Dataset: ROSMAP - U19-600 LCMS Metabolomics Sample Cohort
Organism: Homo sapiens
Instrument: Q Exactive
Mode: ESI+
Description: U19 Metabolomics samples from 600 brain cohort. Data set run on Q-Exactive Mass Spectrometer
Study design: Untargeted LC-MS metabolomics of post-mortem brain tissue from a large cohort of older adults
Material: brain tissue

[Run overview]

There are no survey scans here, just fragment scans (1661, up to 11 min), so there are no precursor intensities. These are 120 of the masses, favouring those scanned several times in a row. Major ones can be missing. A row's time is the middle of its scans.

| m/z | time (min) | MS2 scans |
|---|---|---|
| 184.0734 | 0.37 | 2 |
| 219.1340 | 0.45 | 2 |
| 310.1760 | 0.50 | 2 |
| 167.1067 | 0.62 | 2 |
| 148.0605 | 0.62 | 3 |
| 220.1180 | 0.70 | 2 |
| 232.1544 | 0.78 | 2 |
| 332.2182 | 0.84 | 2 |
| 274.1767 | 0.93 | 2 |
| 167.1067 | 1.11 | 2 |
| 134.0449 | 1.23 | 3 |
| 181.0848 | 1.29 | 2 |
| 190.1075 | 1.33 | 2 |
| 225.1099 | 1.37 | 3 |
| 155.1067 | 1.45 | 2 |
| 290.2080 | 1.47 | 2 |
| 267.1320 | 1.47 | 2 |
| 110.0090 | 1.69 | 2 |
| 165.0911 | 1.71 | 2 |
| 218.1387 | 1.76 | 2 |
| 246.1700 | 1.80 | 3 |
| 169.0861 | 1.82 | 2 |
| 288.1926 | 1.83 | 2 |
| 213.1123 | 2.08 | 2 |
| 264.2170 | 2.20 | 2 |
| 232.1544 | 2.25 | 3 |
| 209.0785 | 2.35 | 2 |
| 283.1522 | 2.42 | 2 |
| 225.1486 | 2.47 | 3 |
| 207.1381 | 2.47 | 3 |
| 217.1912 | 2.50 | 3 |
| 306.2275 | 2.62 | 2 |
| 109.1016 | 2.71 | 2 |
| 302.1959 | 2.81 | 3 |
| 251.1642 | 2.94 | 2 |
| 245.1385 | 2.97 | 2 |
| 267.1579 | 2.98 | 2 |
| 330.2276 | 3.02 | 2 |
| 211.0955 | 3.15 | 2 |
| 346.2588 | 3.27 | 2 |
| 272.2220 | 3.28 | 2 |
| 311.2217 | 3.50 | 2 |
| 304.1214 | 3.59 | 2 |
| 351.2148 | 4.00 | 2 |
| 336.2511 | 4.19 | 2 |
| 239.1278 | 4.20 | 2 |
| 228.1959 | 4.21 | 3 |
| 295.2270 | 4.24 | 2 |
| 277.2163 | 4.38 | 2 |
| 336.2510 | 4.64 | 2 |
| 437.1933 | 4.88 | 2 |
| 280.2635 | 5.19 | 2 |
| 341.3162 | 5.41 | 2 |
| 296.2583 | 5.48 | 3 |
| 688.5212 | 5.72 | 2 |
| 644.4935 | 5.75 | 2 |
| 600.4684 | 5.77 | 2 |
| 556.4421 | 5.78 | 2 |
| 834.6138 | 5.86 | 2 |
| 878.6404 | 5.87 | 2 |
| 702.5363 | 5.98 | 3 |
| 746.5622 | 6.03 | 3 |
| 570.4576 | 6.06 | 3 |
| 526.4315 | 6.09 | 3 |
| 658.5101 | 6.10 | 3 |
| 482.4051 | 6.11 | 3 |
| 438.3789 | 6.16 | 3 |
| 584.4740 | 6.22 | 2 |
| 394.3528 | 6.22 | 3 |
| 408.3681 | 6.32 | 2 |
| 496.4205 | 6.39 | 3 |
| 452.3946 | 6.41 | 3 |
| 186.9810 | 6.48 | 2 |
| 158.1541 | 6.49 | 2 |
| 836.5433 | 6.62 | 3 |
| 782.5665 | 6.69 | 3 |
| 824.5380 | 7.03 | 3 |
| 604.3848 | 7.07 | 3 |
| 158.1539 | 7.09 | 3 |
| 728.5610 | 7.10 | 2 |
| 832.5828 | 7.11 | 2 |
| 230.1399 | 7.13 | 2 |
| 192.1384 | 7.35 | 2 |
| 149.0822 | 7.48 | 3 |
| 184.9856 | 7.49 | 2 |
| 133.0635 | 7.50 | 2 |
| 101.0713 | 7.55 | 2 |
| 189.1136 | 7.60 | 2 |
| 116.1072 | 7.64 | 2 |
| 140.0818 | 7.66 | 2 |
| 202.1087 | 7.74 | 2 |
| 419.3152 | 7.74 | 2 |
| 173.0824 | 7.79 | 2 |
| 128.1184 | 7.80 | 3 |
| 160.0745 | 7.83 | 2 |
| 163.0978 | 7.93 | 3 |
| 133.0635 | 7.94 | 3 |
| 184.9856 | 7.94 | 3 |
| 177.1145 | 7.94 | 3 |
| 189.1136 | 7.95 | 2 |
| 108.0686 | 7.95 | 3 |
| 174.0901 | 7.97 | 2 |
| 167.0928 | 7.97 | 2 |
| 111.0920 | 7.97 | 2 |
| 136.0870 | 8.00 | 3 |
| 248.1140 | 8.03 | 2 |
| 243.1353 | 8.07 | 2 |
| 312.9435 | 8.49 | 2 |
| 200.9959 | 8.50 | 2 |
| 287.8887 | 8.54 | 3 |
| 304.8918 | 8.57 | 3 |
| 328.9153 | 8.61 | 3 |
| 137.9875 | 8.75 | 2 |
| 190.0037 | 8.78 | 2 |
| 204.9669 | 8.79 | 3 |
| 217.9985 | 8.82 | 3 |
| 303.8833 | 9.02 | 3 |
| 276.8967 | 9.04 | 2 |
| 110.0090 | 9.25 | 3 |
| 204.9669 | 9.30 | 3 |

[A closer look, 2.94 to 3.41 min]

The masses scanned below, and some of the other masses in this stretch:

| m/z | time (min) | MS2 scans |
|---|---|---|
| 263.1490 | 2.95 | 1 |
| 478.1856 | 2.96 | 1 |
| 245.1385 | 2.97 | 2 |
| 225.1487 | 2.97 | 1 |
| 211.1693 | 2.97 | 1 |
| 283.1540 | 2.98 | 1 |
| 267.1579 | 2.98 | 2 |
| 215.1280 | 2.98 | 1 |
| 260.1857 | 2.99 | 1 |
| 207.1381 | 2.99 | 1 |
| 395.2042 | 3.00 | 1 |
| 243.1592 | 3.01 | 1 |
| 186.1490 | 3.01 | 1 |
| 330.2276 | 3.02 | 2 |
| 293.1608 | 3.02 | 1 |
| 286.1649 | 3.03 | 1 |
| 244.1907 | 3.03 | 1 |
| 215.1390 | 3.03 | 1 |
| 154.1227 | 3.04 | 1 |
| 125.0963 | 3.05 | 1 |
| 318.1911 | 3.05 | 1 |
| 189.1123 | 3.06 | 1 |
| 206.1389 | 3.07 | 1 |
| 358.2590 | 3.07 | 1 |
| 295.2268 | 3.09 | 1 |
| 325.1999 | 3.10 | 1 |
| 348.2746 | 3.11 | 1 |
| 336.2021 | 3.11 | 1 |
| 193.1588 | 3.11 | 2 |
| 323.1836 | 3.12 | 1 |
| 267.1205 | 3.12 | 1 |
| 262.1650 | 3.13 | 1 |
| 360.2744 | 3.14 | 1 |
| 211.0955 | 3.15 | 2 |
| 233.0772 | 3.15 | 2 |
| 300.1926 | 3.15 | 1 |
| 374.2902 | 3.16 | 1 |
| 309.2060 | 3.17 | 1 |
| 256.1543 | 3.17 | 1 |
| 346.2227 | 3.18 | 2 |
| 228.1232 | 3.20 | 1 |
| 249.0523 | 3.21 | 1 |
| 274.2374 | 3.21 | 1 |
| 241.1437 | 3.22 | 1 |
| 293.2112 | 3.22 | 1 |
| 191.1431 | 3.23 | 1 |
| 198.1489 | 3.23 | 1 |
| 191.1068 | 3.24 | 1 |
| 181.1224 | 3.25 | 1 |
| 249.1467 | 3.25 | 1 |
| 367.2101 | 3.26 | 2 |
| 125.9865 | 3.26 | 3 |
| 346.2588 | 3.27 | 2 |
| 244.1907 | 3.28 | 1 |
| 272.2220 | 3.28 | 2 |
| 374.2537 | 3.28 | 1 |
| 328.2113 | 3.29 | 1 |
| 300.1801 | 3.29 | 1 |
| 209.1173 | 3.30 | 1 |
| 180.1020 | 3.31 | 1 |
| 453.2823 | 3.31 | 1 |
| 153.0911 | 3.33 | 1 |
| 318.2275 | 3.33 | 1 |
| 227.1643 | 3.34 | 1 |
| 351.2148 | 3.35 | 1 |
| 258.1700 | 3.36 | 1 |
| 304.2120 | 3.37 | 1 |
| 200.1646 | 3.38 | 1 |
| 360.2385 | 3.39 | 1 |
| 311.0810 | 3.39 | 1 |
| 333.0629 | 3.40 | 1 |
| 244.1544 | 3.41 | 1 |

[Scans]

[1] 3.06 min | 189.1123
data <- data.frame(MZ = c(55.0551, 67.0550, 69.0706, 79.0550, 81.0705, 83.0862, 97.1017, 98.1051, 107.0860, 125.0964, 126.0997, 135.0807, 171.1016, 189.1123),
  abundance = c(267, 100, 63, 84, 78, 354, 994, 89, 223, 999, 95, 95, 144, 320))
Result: [M+H]+ of Azelaic acid (C9H16O4); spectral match. O=C(O)CCCCCCCC(=O)O Lipid shorthand: FA 9:1;O2. Belongs to Lipids and lipid-like molecules > Fatty Acyls.
Annotated peaks: 55.0551 C4H7+; 67.0550 C5H7+; 69.0706 C5H9+; 79.0550 C6H7+; 81.0705 C6H9+; 83.0862 C6H11+; 97.1017 C7H13+ (C2H4O4 lost); 107.0860 C8H11+; 125.0964 C8H13O+ (CH2O2 + H2O lost); 135.0807 C9H11O+ (3 H2O lost); 171.1016 C9H15O3+ (H2O lost); 189.1123 C9H17O4+ (precursor)

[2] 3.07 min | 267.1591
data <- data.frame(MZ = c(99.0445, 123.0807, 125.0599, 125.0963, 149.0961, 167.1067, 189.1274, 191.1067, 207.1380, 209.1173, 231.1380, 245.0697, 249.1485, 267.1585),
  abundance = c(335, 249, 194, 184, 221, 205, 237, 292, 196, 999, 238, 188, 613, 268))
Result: Composition C15H23O4+; not identified further.
Annotated peaks: 99.0445 C5H7O2+; 123.0807 C8H11O+; 125.0599 C7H9O2+; 125.0963 C8H13O+; 149.0961 C10H13O+; 167.1067 C10H15O2+; 189.1274 C13H17O+ (C2H6O3 lost); 191.1067 C12H15O2+ (C3H8O2 lost); 207.1380 C13H19O2+ (C2H4O2 lost); 209.1173 C12H17O3+ (C3H6O lost); 231.1380 C15H19O2+ (2 H2O lost); 249.1485 C15H21O3+ (H2O lost); 267.1585 C15H23O4+ (precursor)

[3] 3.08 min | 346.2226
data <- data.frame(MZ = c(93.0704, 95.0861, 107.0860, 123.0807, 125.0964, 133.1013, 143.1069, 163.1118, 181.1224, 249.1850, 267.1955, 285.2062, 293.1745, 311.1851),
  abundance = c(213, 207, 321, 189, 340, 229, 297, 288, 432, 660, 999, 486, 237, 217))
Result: Ion C17H32NO6+, likely [M+NH4]+ of C17H28O6; structure open.
Annotated peaks: 93.0704 C7H9+; 95.0861 C7H11+; 107.0860 C8H11+; 123.0807 C8H11O+; 125.0964 C8H13O+; 133.1013 C10H13+; 143.1069 C8H15O2+; 163.1118 C11H15O+; 181.1224 C11H17O2+; 249.1850 C16H25O2+; 267.1955 C16H27O3+ (CH5NO3 lost); 285.2062 C16H29O4+ (CH3NO2 lost)

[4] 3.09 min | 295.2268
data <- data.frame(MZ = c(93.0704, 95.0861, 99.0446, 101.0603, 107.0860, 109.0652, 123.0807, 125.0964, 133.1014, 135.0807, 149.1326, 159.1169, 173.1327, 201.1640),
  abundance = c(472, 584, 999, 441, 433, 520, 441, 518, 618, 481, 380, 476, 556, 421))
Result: Ion C18H31O3+, likely [M+H]+ of C18H30O3; structure open.
Annotated peaks: 93.0704 C7H9+; 95.0861 C7H11+; 99.0446 C5H7O2+; 101.0603 C5H9O2+; 107.0860 C8H11+; 109.0652 C7H9O+; 123.0807 C8H11O+; 125.0964 C8H13O+; 133.1014 C10H13+; 135.0807 C9H11O+; 149.1326 C11H17+; 159.1169 C12H15+; 201.1640 C15H21+

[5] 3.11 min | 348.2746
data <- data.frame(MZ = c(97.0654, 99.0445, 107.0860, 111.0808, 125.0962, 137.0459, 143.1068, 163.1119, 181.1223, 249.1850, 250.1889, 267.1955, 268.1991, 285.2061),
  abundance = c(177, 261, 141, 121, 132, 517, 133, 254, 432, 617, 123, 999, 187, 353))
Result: Ion C18H38NO5+, likely [M+NH4]+ of C18H34O5; structure open.
Annotated peaks: 97.0654 C6H9O+; 99.0445 C5H7O2+; 107.0860 C8H11+; 111.0808 C7H11O+; 125.0962 C8H13O+; 143.1068 C8H15O2+; 163.1119 C11H15O+; 181.1223 C11H17O2+; 249.1850 C16H25O2+; 267.1955 C16H27O3+; 285.2061 C16H29O4+

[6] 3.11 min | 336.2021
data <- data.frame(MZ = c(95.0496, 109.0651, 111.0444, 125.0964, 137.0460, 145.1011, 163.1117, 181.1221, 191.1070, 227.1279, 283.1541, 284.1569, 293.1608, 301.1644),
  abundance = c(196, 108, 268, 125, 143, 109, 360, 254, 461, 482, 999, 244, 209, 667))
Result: Ion C15H30NO7+, likely [M+NH4]+ of C15H26O7; structure open.
Annotated peaks: 95.0496 C6H7O+; 109.0651 C7H9O+; 111.0444 C6H7O2+; 125.0964 C8H13O+; 145.1011 C11H13+; 163.1117 C11H15O+; 181.1221 C11H17O2+; 191.1070 C12H15O2+; 227.1279 C12H19O4+; 283.1541 C15H23O5+ (2 H2O + NH3 lost); 293.1608 C13H25O7+ (C2H5N lost)

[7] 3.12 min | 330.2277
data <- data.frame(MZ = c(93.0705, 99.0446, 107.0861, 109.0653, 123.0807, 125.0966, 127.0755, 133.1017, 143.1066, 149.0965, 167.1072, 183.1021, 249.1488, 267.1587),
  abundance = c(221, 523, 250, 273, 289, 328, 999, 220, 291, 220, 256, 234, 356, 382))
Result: Composition C17H32NO5+; not identified further.
Annotated peaks: 93.0705 C7H9+; 99.0446 C5H7O2+; 107.0861 C8H11+; 109.0653 C7H9O+; 123.0807 C8H11O+; 125.0966 C8H13O+; 127.0755 C7H11O2+; 133.1017 C10H13+; 143.1066 C8H15O2+; 149.0965 C10H13O+; 167.1072 C10H15O2+; 183.1021 C10H15O3+; 249.1488 C15H21O3+

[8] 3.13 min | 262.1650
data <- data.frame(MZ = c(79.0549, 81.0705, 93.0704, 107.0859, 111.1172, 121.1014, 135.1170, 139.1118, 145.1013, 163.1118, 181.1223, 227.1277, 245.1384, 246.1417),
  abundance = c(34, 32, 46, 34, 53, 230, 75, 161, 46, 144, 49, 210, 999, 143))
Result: Composition C12H24NO5+; not identified further.
Annotated peaks: 93.0704 C7H9+; 111.1172 C8H15+; 121.1014 C9H13+; 135.1170 C10H15+; 139.1118 C9H15O+; 145.1013 C11H13+; 163.1118 C11H15O+; 181.1223 C11H17O2+; 227.1277 C12H19O4+ (H2O + NH3 lost); 245.1384 C12H21O5+ (NH3 lost)

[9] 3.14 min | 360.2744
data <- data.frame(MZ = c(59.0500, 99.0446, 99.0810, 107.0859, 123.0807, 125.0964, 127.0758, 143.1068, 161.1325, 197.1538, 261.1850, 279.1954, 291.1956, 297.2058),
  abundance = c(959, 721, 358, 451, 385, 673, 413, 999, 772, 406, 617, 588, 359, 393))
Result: Ion C19H38NO5+, likely [M+NH4]+ of C19H34O5; structure open.
Annotated peaks: 59.0500 C3H7O+; 99.0446 C5H7O2+; 99.0810 C6H11O+; 107.0859 C8H11+; 123.0807 C8H11O+; 125.0964 C8H13O+; 127.0758 C7H11O2+; 143.1068 C8H15O2+; 161.1325 C12H17+; 197.1538 C12H21O2+; 261.1850 C17H25O2+; 279.1954 C17H27O3+

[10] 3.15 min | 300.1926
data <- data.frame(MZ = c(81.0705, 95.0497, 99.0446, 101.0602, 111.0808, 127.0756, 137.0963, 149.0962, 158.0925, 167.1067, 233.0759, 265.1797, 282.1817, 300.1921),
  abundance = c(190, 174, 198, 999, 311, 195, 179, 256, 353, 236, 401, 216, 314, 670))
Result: Composition C14H26N3O4+; not identified further. This scan alone may not settle the call.
Annotated peaks: 81.0705 C6H9+; 95.0497 C6H7O+; 99.0446 C5H7O2+; 101.0602 C5H9O2+; 111.0808 C7H11O+; 127.0756 C7H11O2+; 137.0963 C9H13O+; 149.0962 C10H13O+; 158.0925 C6H12N3O2+; 167.1067 C10H15O2+; 265.1797 C14H23N3O2+•; 282.1817 C14H24N3O3+ (H2O lost); 300.1921 C14H26N3O4+ (precursor)

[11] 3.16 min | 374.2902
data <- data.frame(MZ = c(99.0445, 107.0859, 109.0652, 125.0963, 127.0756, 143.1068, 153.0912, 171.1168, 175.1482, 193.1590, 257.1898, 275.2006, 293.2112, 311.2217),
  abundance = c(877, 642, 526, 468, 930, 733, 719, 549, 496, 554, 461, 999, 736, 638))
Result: Tentative composition C20H40NO5+. This scan alone may not settle the call.
Annotated peaks: 99.0445 C5H7O2+; 107.0859 C8H11+; 109.0652 C7H9O+; 125.0963 C8H13O+; 127.0756 C7H11O2+; 143.1068 C8H15O2+; 153.0912 C9H13O2+; 171.1168 C13H15+; 175.1482 C13H19+; 193.1590 C13H21O+; 257.1898 C18H25O+; 275.2006 C18H27O2+; 293.2112 C18H29O3+; 311.2217 C18H31O4+

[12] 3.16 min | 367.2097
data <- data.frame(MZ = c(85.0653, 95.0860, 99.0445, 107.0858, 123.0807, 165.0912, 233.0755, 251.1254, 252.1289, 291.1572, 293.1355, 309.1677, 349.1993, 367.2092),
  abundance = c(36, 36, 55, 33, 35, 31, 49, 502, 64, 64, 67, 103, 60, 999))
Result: Reads as magnesium adduct ion (MgC16H36O5Cl+).

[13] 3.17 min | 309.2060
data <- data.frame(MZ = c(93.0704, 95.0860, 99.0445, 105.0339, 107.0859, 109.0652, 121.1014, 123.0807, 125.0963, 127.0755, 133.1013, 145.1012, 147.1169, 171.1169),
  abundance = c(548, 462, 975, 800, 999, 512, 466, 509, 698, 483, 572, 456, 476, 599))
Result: Composition C18H29O4+; not identified further.
Annotated peaks: 93.0704 C7H9+; 95.0860 C7H11+; 99.0445 C5H7O2+; 105.0339 C7H5O+; 107.0859 C8H11+; 109.0652 C7H9O+; 121.1014 C9H13+; 123.0807 C8H11O+; 125.0963 C8H13O+; 127.0755 C7H11O2+; 133.1013 C10H13+; 145.1012 C11H13+; 147.1169 C11H15+

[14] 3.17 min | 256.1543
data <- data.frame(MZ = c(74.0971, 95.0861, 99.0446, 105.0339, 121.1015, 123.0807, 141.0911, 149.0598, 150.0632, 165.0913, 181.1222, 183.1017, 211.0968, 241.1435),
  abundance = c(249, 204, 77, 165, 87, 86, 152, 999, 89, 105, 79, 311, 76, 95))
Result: Composition C13H22NO4+; not identified further. Class: Benzene and substituted derivatives.
Annotated peaks: 95.0861 C7H11+; 99.0446 C5H7O2+; 105.0339 C7H5O+; 121.1015 C9H13+; 123.0807 C8H11O+; 141.0911 C8H13O2+; 165.0913 C10H13O2+ (C3H9NO2 lost); 181.1222 C11H17O2+ (C2H5NO2 lost); 183.1017 C10H15O3+ (C3H7NO lost); 211.0968 C11H15O4+ (C2H7N lost)

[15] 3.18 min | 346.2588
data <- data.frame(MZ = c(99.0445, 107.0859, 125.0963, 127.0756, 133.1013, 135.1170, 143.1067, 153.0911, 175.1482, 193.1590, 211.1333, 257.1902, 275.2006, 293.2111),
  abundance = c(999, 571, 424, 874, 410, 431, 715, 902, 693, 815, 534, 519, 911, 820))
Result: Ion C18H36NO5+, likely [M+NH4]+ of C18H32O5; structure open.
Annotated peaks: 99.0445 C5H7O2+; 107.0859 C8H11+; 125.0963 C8H13O+; 127.0756 C7H11O2+; 133.1013 C10H13+; 135.1170 C10H15+; 143.1067 C8H15O2+; 153.0911 C9H13O2+; 175.1482 C13H19+; 257.1902 C18H25O+; 275.2006 C18H27O2+; 293.2111 C18H29O3+ (2 H2O + NH3 lost)

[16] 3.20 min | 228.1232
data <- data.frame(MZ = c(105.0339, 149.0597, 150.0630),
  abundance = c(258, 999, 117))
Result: [M+NH4]+ of C11H14O4, probably 2-(2-Hydroxyethoxy)ethyl benzoate, O=C(OCCOCCO)c1ccccc1. Class: Benzene and substituted derivatives.
Chance of each structure for C11H14O4 [M+NH4]+: 2-(2-Hydroxyethoxy)ethyl benzoate, O=C(OCCOCCO)c1ccccc1, p=0.82; something else, p=0.18
Annotated peaks: 105.0339 C7H5O+ benzoyl; 149.0597 C9H9O2+ (*CCOC(=O)c1ccccc1)

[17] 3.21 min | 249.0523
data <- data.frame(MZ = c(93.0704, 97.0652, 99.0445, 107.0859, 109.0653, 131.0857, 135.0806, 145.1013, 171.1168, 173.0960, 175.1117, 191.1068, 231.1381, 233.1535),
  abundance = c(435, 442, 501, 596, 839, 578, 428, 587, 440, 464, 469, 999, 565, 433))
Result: Comes out with scan 16, and together they fit one molecule, C11H14O4, as [M+NH4]+ there and [M+K]+ here. From this scan alone: Tentative composition C14H10NaO3+. This scan alone may not settle the call. Some main peaks are unassigned, so the spectrum may be mixed.

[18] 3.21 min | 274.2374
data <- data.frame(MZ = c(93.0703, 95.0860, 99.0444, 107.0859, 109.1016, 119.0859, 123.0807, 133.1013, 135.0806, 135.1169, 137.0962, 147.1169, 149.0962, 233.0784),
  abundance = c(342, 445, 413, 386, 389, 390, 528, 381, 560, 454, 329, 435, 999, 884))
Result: Unassigned.

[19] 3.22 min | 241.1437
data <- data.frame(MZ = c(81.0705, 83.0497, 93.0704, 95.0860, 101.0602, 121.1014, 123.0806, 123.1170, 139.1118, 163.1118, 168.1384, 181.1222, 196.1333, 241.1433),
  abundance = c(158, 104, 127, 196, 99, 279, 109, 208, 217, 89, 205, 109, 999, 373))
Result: Tentative composition C13H21O4+.
Chance of each structure for C13H20O4 [M+H]+: bis(prop-2-enyl) heptanedioate, C=CCOC(=O)CCCCCC(=O)OCC=C, p=0.04; C#CCOC(=O)CCCCCCCCC(=O)O (in silico), p=0.03; 9-acetyloxynona-2,7-dienyl acetate, CC(=O)OCC=CCCCC=CCOC(C)=O, p=0.03; something else, p=0.90
Annotated peaks: 81.0705 C6H9+; 83.0497 C5H7O+; 93.0704 C7H9+; 95.0860 C7H11+; 101.0602 C5H9O2+; 121.1014 C9H13+; 123.0806 C8H11O+; 123.1170 C9H15+; 139.1118 C9H15O+; 163.1118 C11H15O+ (C2H6O3 lost); 181.1222 C11H17O2+ (C2H4O2 lost); 241.1433 C13H21O4+ (precursor)

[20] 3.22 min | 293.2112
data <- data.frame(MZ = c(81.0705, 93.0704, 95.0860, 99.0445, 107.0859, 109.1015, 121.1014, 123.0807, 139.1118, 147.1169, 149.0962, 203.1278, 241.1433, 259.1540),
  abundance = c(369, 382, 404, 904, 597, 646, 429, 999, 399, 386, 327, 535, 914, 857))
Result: Comes out with scan 15, and together they fit one molecule, C18H32O5, as [M+NH4]+ there and [M+H-2H2O]+ here. So this ion is probably C18H29O3+.
Annotated peaks: 81.0705 C6H9+; 93.0704 C7H9+; 95.0860 C7H11+; 99.0445 C5H7O2+; 107.0859 C8H11+; 109.1015 C8H13+; 121.1014 C9H13+; 123.0807 C8H11O+; 139.1118 C9H15O+; 147.1169 C11H15+; 149.0962 C10H13O+

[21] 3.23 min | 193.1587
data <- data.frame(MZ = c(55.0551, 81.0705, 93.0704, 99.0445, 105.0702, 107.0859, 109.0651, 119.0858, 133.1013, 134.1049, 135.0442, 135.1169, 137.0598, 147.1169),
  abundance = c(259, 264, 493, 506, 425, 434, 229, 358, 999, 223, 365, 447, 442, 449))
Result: Composition C13H21O+; not identified further.
Chance of each structure for C13H20O [M+H]+: CC(=O)CCC1=C(C)C=CCC1(C)C, p=0.33; Isospirene, CC1=CCC(C)C(C)C12C=CC(C)O2, p=0.09; 3-Carene, 10-(acetylmethyl)-, CC(=O)CCC1=CCC2C(C1)C2(C)C, p=0.05; 3-but-3-enyl-2-methyl-2-prop-2-enylcyclopentan-1-one, C=CCCC1CCC(=O)C1(C)CC=C, p=0.04; something else, p=0.49
Annotated peaks: 55.0551 C4H7+; 81.0705 C6H9+; 93.0704 C7H9+; 105.0702 C8H9+ (C5H12O lost); 107.0859 C8H11+ (C5H10O lost); 109.0651 C7H9O+ (C6H12 lost); 119.0858 C9H11+ (C4H10O lost); 133.1013 C10H13+ (C3H8O lost); 135.1169 C10H15+ (C3H6O lost); 147.1169 C11H15+ (C2H6O lost)

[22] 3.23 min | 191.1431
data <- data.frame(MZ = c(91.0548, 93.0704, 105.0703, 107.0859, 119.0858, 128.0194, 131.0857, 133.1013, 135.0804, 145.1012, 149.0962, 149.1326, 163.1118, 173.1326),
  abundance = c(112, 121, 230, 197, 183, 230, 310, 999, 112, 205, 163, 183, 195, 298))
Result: Composition C13H19O+; not identified further.
Annotated peaks: 91.0548 C7H7+; 93.0704 C7H9+ (C6H10O lost); 105.0703 C8H9+ (C5H10O lost); 107.0859 C8H11+ (C5H8O lost); 119.0858 C9H11+ (C4H8O lost); 131.0857 C10H11+ (C3H8O lost); 133.1013 C10H13+ (C3H6O lost); 135.0804 C9H11O+ (C4H8 lost); 145.1012 C11H13+ (C2H6O lost); 149.0962 C10H13O+ (C3H6 lost); 149.1326 C11H17+ (C2H2O lost); 163.1118 C11H15O+ (C2H4 lost); 173.1326 C13H17+ (H2O lost)

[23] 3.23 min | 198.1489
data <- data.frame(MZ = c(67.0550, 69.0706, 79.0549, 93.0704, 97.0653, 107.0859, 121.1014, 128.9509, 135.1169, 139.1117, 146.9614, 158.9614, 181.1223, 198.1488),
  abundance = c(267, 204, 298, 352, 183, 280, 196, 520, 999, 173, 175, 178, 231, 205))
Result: Tentative composition C11H20NO2+.
Annotated peaks: 67.0550 C5H7+; 69.0706 C5H9+; 79.0549 C6H7+; 93.0704 C7H9+; 97.0653 C6H9O+; 107.0859 C8H11+ (C3H9NO2 lost); 121.1014 C9H13+ (C2H7NO2 lost); 135.1169 C10H15+ (CH5NO2 lost); 139.1117 C9H15O+ (C2H5NO lost); 181.1223 C11H17O2+ (NH3 lost); 198.1488 C11H20NO2+ (precursor)

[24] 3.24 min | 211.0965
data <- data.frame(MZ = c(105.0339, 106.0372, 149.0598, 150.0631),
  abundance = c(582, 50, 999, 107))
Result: [M+H]+ of C11H14O4, probably 2-(2-Hydroxyethoxy)ethyl benzoate, O=C(OCCOCCO)c1ccccc1. Class: Benzene and substituted derivatives.
Chance of each structure for C11H14O4 [M+H]+: 2-(2-Hydroxyethoxy)ethyl benzoate, O=C(OCCOCCO)c1ccccc1, p=0.76; something else, p=0.24
Annotated peaks: 105.0339 C7H5O+ benzoyl; 149.0598 C9H9O2+ (*CCOC(=O)c1ccccc1)

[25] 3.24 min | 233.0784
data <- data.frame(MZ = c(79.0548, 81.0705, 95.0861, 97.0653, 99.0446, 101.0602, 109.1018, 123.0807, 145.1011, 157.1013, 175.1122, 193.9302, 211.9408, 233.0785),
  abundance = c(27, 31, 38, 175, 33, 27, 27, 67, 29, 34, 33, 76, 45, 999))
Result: Appears at about the same time as scan 24, and the two masses fit one molecule, C11H14O4, as [M+H]+ there and [M+Na]+ here. That would make the ion C11H14NaO4+.
Annotated peaks: 79.0548 C6H7+; 81.0705 C6H9+; 95.0861 C7H11+; 97.0653 C6H9O+; 99.0446 C5H7O2+; 101.0602 C5H9O2+; 109.1018 C8H13+; 123.0807 C8H11O+; 233.0785 C11H14NaO4+ (precursor)

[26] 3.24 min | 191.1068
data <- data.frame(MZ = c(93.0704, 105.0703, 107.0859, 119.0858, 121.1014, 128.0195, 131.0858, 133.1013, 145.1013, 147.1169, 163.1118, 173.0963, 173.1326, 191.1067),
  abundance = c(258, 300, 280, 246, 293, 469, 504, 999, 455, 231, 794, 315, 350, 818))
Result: Composition C12H15O2+; not identified further.
Annotated peaks: 93.0704 C7H9+ (C5H6O2 lost); 105.0703 C8H9+ (C4H6O2 lost); 107.0859 C8H11+ (C4H4O2 lost); 119.0858 C9H11+ (C3H4O2 lost); 121.1014 C9H13+ (C3H2O2 lost); 131.0858 C10H11+ (C2H4O2 lost); 133.1013 C10H13+ (C2H2O2 lost); 145.1013 C11H13+ (CH2O2 lost); 147.1169 C11H15+ (CO2 lost); 163.1118 C11H15O+ (CO lost); 173.0963 C12H13O+ (H2O lost); 191.1067 C12H15O2+ (precursor)

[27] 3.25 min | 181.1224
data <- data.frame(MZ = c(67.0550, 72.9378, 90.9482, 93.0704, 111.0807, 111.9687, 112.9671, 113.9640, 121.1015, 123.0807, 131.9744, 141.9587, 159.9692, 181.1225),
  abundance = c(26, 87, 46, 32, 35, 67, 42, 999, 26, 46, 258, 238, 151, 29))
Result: Tentative composition C11H17O2+. This ion alone may not settle the call. Some main peaks are unassigned, so the spectrum may be mixed.

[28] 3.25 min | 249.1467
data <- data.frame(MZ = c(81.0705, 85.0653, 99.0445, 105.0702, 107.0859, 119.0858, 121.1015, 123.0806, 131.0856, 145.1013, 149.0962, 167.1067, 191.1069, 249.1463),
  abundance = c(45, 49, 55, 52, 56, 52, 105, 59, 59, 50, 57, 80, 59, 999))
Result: Tentative composition C13H22NaO3+. This ion alone may not settle the call.
Annotated peaks: 81.0705 C6H9+; 85.0653 C5H9O+; 99.0445 C5H7O2+; 105.0702 C8H9+; 107.0859 C8H11+; 119.0858 C9H11+; 121.1015 C9H13+; 123.0806 C8H11O+; 131.0856 C10H11+; 145.1013 C11H13+; 149.0962 C10H13O+; 167.1067 C10H15O2+ (C3H7NaO lost); 249.1463 C13H22NaO3+ (precursor)

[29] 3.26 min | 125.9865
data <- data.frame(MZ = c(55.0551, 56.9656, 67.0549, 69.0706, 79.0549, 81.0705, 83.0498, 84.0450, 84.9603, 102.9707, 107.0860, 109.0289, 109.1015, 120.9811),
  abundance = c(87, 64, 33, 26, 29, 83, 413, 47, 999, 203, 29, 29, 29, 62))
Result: Reads as inorganic or metal-containing ion. This scan alone may not settle the call.

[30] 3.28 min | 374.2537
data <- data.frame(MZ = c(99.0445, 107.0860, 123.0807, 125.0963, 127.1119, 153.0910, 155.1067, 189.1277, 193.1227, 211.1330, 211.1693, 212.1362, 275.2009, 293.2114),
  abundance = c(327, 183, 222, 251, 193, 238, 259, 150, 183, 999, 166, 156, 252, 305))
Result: Ion C19H36NO6+, likely [M+NH4]+ of C19H32O6; structure open.
Annotated peaks: 99.0445 C5H7O2+; 107.0860 C8H11+; 123.0807 C8H11O+; 125.0963 C8H13O+; 127.1119 C8H15O+; 153.0910 C9H13O2+; 155.1067 C9H15O2+; 189.1277 C13H17O+; 193.1227 C12H17O2+; 211.1330 C12H19O3+; 211.1693 C13H23O2+; 275.2009 C18H27O2+; 293.2114 C18H29O3+

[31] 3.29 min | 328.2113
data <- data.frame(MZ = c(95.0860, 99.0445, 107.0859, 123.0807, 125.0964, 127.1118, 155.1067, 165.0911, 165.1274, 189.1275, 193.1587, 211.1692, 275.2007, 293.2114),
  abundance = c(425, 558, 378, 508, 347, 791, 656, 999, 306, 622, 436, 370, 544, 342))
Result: Tentative composition C17H30NO5+. This scan alone may not settle the call.
Annotated peaks: 95.0860 C7H11+; 99.0445 C5H7O2+; 107.0859 C8H11+; 123.0807 C8H11O+; 125.0964 C8H13O+; 127.1118 C8H15O+; 155.1067 C9H15O2+; 165.0911 C10H13O2+; 165.1274 C11H17O+; 193.1587 C13H21O+; 211.1692 C13H23O2+

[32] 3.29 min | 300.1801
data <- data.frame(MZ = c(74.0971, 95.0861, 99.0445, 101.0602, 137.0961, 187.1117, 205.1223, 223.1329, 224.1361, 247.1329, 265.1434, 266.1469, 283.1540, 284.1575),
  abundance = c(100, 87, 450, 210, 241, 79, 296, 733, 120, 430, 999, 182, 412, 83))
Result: Ion C15H26NO5+, likely [M+NH4]+ of C15H22O5; structure open.
Annotated peaks: 95.0861 C7H11+; 99.0445 C5H7O2+; 101.0602 C5H9O2+; 137.0961 C9H13O+; 187.1117 C13H15O+; 205.1223 C13H17O2+; 223.1329 C13H19O3+ (C2H7NO2 lost); 247.1329 C15H19O3+ (2 H2O + NH3 lost); 265.1434 C15H21O4+ (H2O + NH3 lost); 283.1540 C15H23O5+ (NH3 lost)

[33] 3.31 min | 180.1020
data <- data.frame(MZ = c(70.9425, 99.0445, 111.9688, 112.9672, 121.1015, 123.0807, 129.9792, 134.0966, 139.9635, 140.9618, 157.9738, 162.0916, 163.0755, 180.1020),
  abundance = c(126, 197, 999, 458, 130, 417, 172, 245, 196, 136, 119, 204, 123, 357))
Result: Tentative composition C10H14NO2+. Some main peaks are unassigned, so the spectrum may be mixed.

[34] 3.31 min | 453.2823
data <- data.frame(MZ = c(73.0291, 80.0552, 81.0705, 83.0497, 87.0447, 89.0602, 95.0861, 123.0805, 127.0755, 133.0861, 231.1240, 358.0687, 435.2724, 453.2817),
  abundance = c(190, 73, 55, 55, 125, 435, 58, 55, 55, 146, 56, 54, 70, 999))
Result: Losses from the precursor: H2O to 435.2724. By mass alone: 133.0861 C6H13O3+, 127.0755 C7H11O2+, 123.0805 C8H11O+, 95.0861 C7H11+, 89.0602 C4H9O2+, 87.0447 C4H7O2+, 83.0497 C5H7O+, 81.0705 C6H9+. Often a marker: 133.0861 (polyethylene glycol unit), 89.0602 (polyethylene glycol unit); isomers are possible.

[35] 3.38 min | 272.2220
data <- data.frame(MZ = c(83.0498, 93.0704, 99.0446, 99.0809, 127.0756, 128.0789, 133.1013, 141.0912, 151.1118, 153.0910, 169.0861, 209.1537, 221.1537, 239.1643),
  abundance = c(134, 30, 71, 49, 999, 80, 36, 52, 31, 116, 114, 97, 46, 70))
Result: Ion C15H30NO3+, likely [M+NH4]+ of C15H26O3; structure open.
Annotated peaks: 83.0498 C5H7O+; 99.0446 C5H7O2+; 99.0809 C6H11O+; 127.0756 C7H11O2+; 141.0912 C8H13O2+; 209.1537 C13H21O2+

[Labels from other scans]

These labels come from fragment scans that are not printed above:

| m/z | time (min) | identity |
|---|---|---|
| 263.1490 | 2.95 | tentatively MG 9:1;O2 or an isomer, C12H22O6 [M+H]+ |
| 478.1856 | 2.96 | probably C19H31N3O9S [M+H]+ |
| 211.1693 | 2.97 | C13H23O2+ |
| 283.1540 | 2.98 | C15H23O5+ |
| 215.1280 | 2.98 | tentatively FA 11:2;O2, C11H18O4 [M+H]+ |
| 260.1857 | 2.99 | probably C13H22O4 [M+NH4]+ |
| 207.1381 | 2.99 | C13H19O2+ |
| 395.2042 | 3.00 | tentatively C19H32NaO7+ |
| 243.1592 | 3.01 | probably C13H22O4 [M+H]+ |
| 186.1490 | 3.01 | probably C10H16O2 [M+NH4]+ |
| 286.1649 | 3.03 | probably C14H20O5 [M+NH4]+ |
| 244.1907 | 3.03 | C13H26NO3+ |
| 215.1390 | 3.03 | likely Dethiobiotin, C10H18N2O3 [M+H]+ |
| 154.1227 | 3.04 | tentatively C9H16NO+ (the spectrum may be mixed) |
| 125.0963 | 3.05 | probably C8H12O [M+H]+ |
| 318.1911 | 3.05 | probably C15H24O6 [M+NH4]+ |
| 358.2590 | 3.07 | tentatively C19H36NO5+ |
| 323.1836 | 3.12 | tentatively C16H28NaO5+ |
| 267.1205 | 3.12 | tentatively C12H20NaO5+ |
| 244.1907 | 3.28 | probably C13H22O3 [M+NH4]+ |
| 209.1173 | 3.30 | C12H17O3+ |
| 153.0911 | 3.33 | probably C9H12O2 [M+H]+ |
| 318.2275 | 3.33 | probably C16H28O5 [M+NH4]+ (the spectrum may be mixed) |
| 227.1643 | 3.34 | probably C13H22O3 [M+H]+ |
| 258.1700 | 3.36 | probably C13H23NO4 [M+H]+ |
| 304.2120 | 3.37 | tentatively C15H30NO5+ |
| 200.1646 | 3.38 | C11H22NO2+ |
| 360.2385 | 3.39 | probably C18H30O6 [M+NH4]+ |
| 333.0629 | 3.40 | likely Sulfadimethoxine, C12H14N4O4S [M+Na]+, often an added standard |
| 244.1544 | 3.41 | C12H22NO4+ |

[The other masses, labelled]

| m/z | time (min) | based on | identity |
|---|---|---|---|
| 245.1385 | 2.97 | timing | probably [M+H-H2O]+ of the molecule that gives 263.1490 (tentatively MG 9:1;O2 or an isomer) |
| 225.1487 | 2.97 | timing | probably [M+H-H2O]+ of the molecule that gives 260.1857 (C13H22O4) |
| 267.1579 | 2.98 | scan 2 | C15H23O4+ |
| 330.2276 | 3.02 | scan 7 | C17H32NO5+ |
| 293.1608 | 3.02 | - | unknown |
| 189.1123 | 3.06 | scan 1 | putatively Azelaic acid, C9H16O4 [M+H]+ |
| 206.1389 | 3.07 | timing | probably [M+NH4]+ of the molecule that gives 189.1123 (putatively Azelaic acid) |
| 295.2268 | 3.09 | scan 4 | probably C18H30O3 [M+H]+ |
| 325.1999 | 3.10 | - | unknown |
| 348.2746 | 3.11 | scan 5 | probably C18H34O5 [M+NH4]+ |
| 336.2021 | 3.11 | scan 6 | probably C15H26O7 [M+NH4]+ |
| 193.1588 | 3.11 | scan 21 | C13H21O+ |
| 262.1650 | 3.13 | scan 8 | C12H24NO5+ |
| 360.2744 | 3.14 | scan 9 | probably C19H34O5 [M+NH4]+ |
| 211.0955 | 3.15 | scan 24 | likely 2-(2-Hydroxyethoxy)ethyl benzoate, C11H14O4 [M+H]+, usually a lab contaminant |
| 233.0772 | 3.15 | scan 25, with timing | probably [M+Na]+ of the molecule that gives 211.0955 (likely 2-(2-Hydroxyethoxy)ethyl benzoate), usually a lab contaminant |
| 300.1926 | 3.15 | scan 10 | probably C14H26N3O4+ |
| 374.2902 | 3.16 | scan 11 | tentatively C20H40NO5+ |
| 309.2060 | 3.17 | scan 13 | C18H29O4+ |
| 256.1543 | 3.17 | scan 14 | C13H22NO4+ |
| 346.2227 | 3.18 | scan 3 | probably C17H28O6 [M+NH4]+ |
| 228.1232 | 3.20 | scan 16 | likely 2-(2-Hydroxyethoxy)ethyl benzoate, C11H14O4 [M+NH4]+, usually a lab contaminant |
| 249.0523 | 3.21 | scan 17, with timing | tentatively C14H10NaO3+ (the spectrum may be mixed), though it may just be [M+K]+ of the molecule that gives 211.0955 (likely 2-(2-Hydroxyethoxy)ethyl benzoate), usually a lab contaminant |
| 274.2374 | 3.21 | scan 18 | unknown |
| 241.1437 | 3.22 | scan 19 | tentatively C13H21O4+ |
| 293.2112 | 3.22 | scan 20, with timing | probably [M+H-2H2O]+ of the molecule that gives 346.2588 (C18H32O5) |
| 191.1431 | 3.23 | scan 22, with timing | probably [M+H-2H2O]+ of the molecule that gives 244.1907 (C13H22O3) |
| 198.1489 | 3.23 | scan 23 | tentatively C11H20NO2+ |
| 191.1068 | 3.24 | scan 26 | C12H15O2+ |
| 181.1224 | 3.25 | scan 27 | tentatively C11H17O2+ (the spectrum may be mixed) |
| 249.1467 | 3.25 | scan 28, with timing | probably [M+Na]+ of the molecule that gives 244.1907 (C13H22O3) |
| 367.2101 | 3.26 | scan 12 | probably a magnesium adduct ion |
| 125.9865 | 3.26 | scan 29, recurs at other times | probably an inorganic or metal-containing ion (perhaps background, or a peak's tail) |
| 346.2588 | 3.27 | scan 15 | probably C18H32O5 [M+NH4]+ |
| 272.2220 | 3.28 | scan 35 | probably C15H26O3 [M+NH4]+ |
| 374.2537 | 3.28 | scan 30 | probably C19H32O6 [M+NH4]+ |
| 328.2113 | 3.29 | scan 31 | tentatively C17H30NO5+ |
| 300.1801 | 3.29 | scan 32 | probably C15H22O5 [M+NH4]+ |
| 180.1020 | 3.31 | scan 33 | tentatively C10H14NO2+ (the spectrum may be mixed) |
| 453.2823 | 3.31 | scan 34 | unknown |
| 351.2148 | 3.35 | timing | probably [M+Na]+ of the molecule that gives 346.2588 (C18H32O5) |
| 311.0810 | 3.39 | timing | probably [M+H]+ of the molecule that gives 333.0629 (likely Sulfadimethoxine), often an added standard |

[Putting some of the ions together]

- At 2.95 min, 2 masses probably come from one molecule, tentatively MG 9:1;O2 or an isomer (C12H22O6): 263.1490 [M+H]+ and 245.1385 [M+H-H2O]+.
- At 2.99 min, 2 masses probably come from one molecule, C13H22O4: 260.1857 [M+NH4]+ and 225.1487 [M+H-H2O]+.
- At 3.06 min, 2 masses probably come from one molecule, putatively Azelaic acid (C9H16O4): 189.1123 [M+H]+ and 206.1389 [M+NH4]+.
- At 3.15 min, 2 masses probably come from one molecule, likely 2-(2-Hydroxyethoxy)ethyl benzoate (C11H14O4), usually a lab contaminant: 211.0955 [M+H]+ and 233.0772 [M+Na]+.
- At 3.27 min, 3 masses probably come from one molecule, C18H32O5: 346.2588 [M+NH4]+, 351.2148 [M+Na]+ and 293.2112 [M+H-2H2O]+.
- At 3.28 min, 3 masses probably come from one molecule, C13H22O3: 244.1907 [M+NH4]+, 249.1467 [M+Na]+ and 191.1431 [M+H-2H2O]+.
- At 3.40 min, 2 masses probably come from one molecule, likely Sulfadimethoxine (C12H14N4O4S), often an added standard: 333.0629 [M+Na]+ and 311.0810 [M+H]+.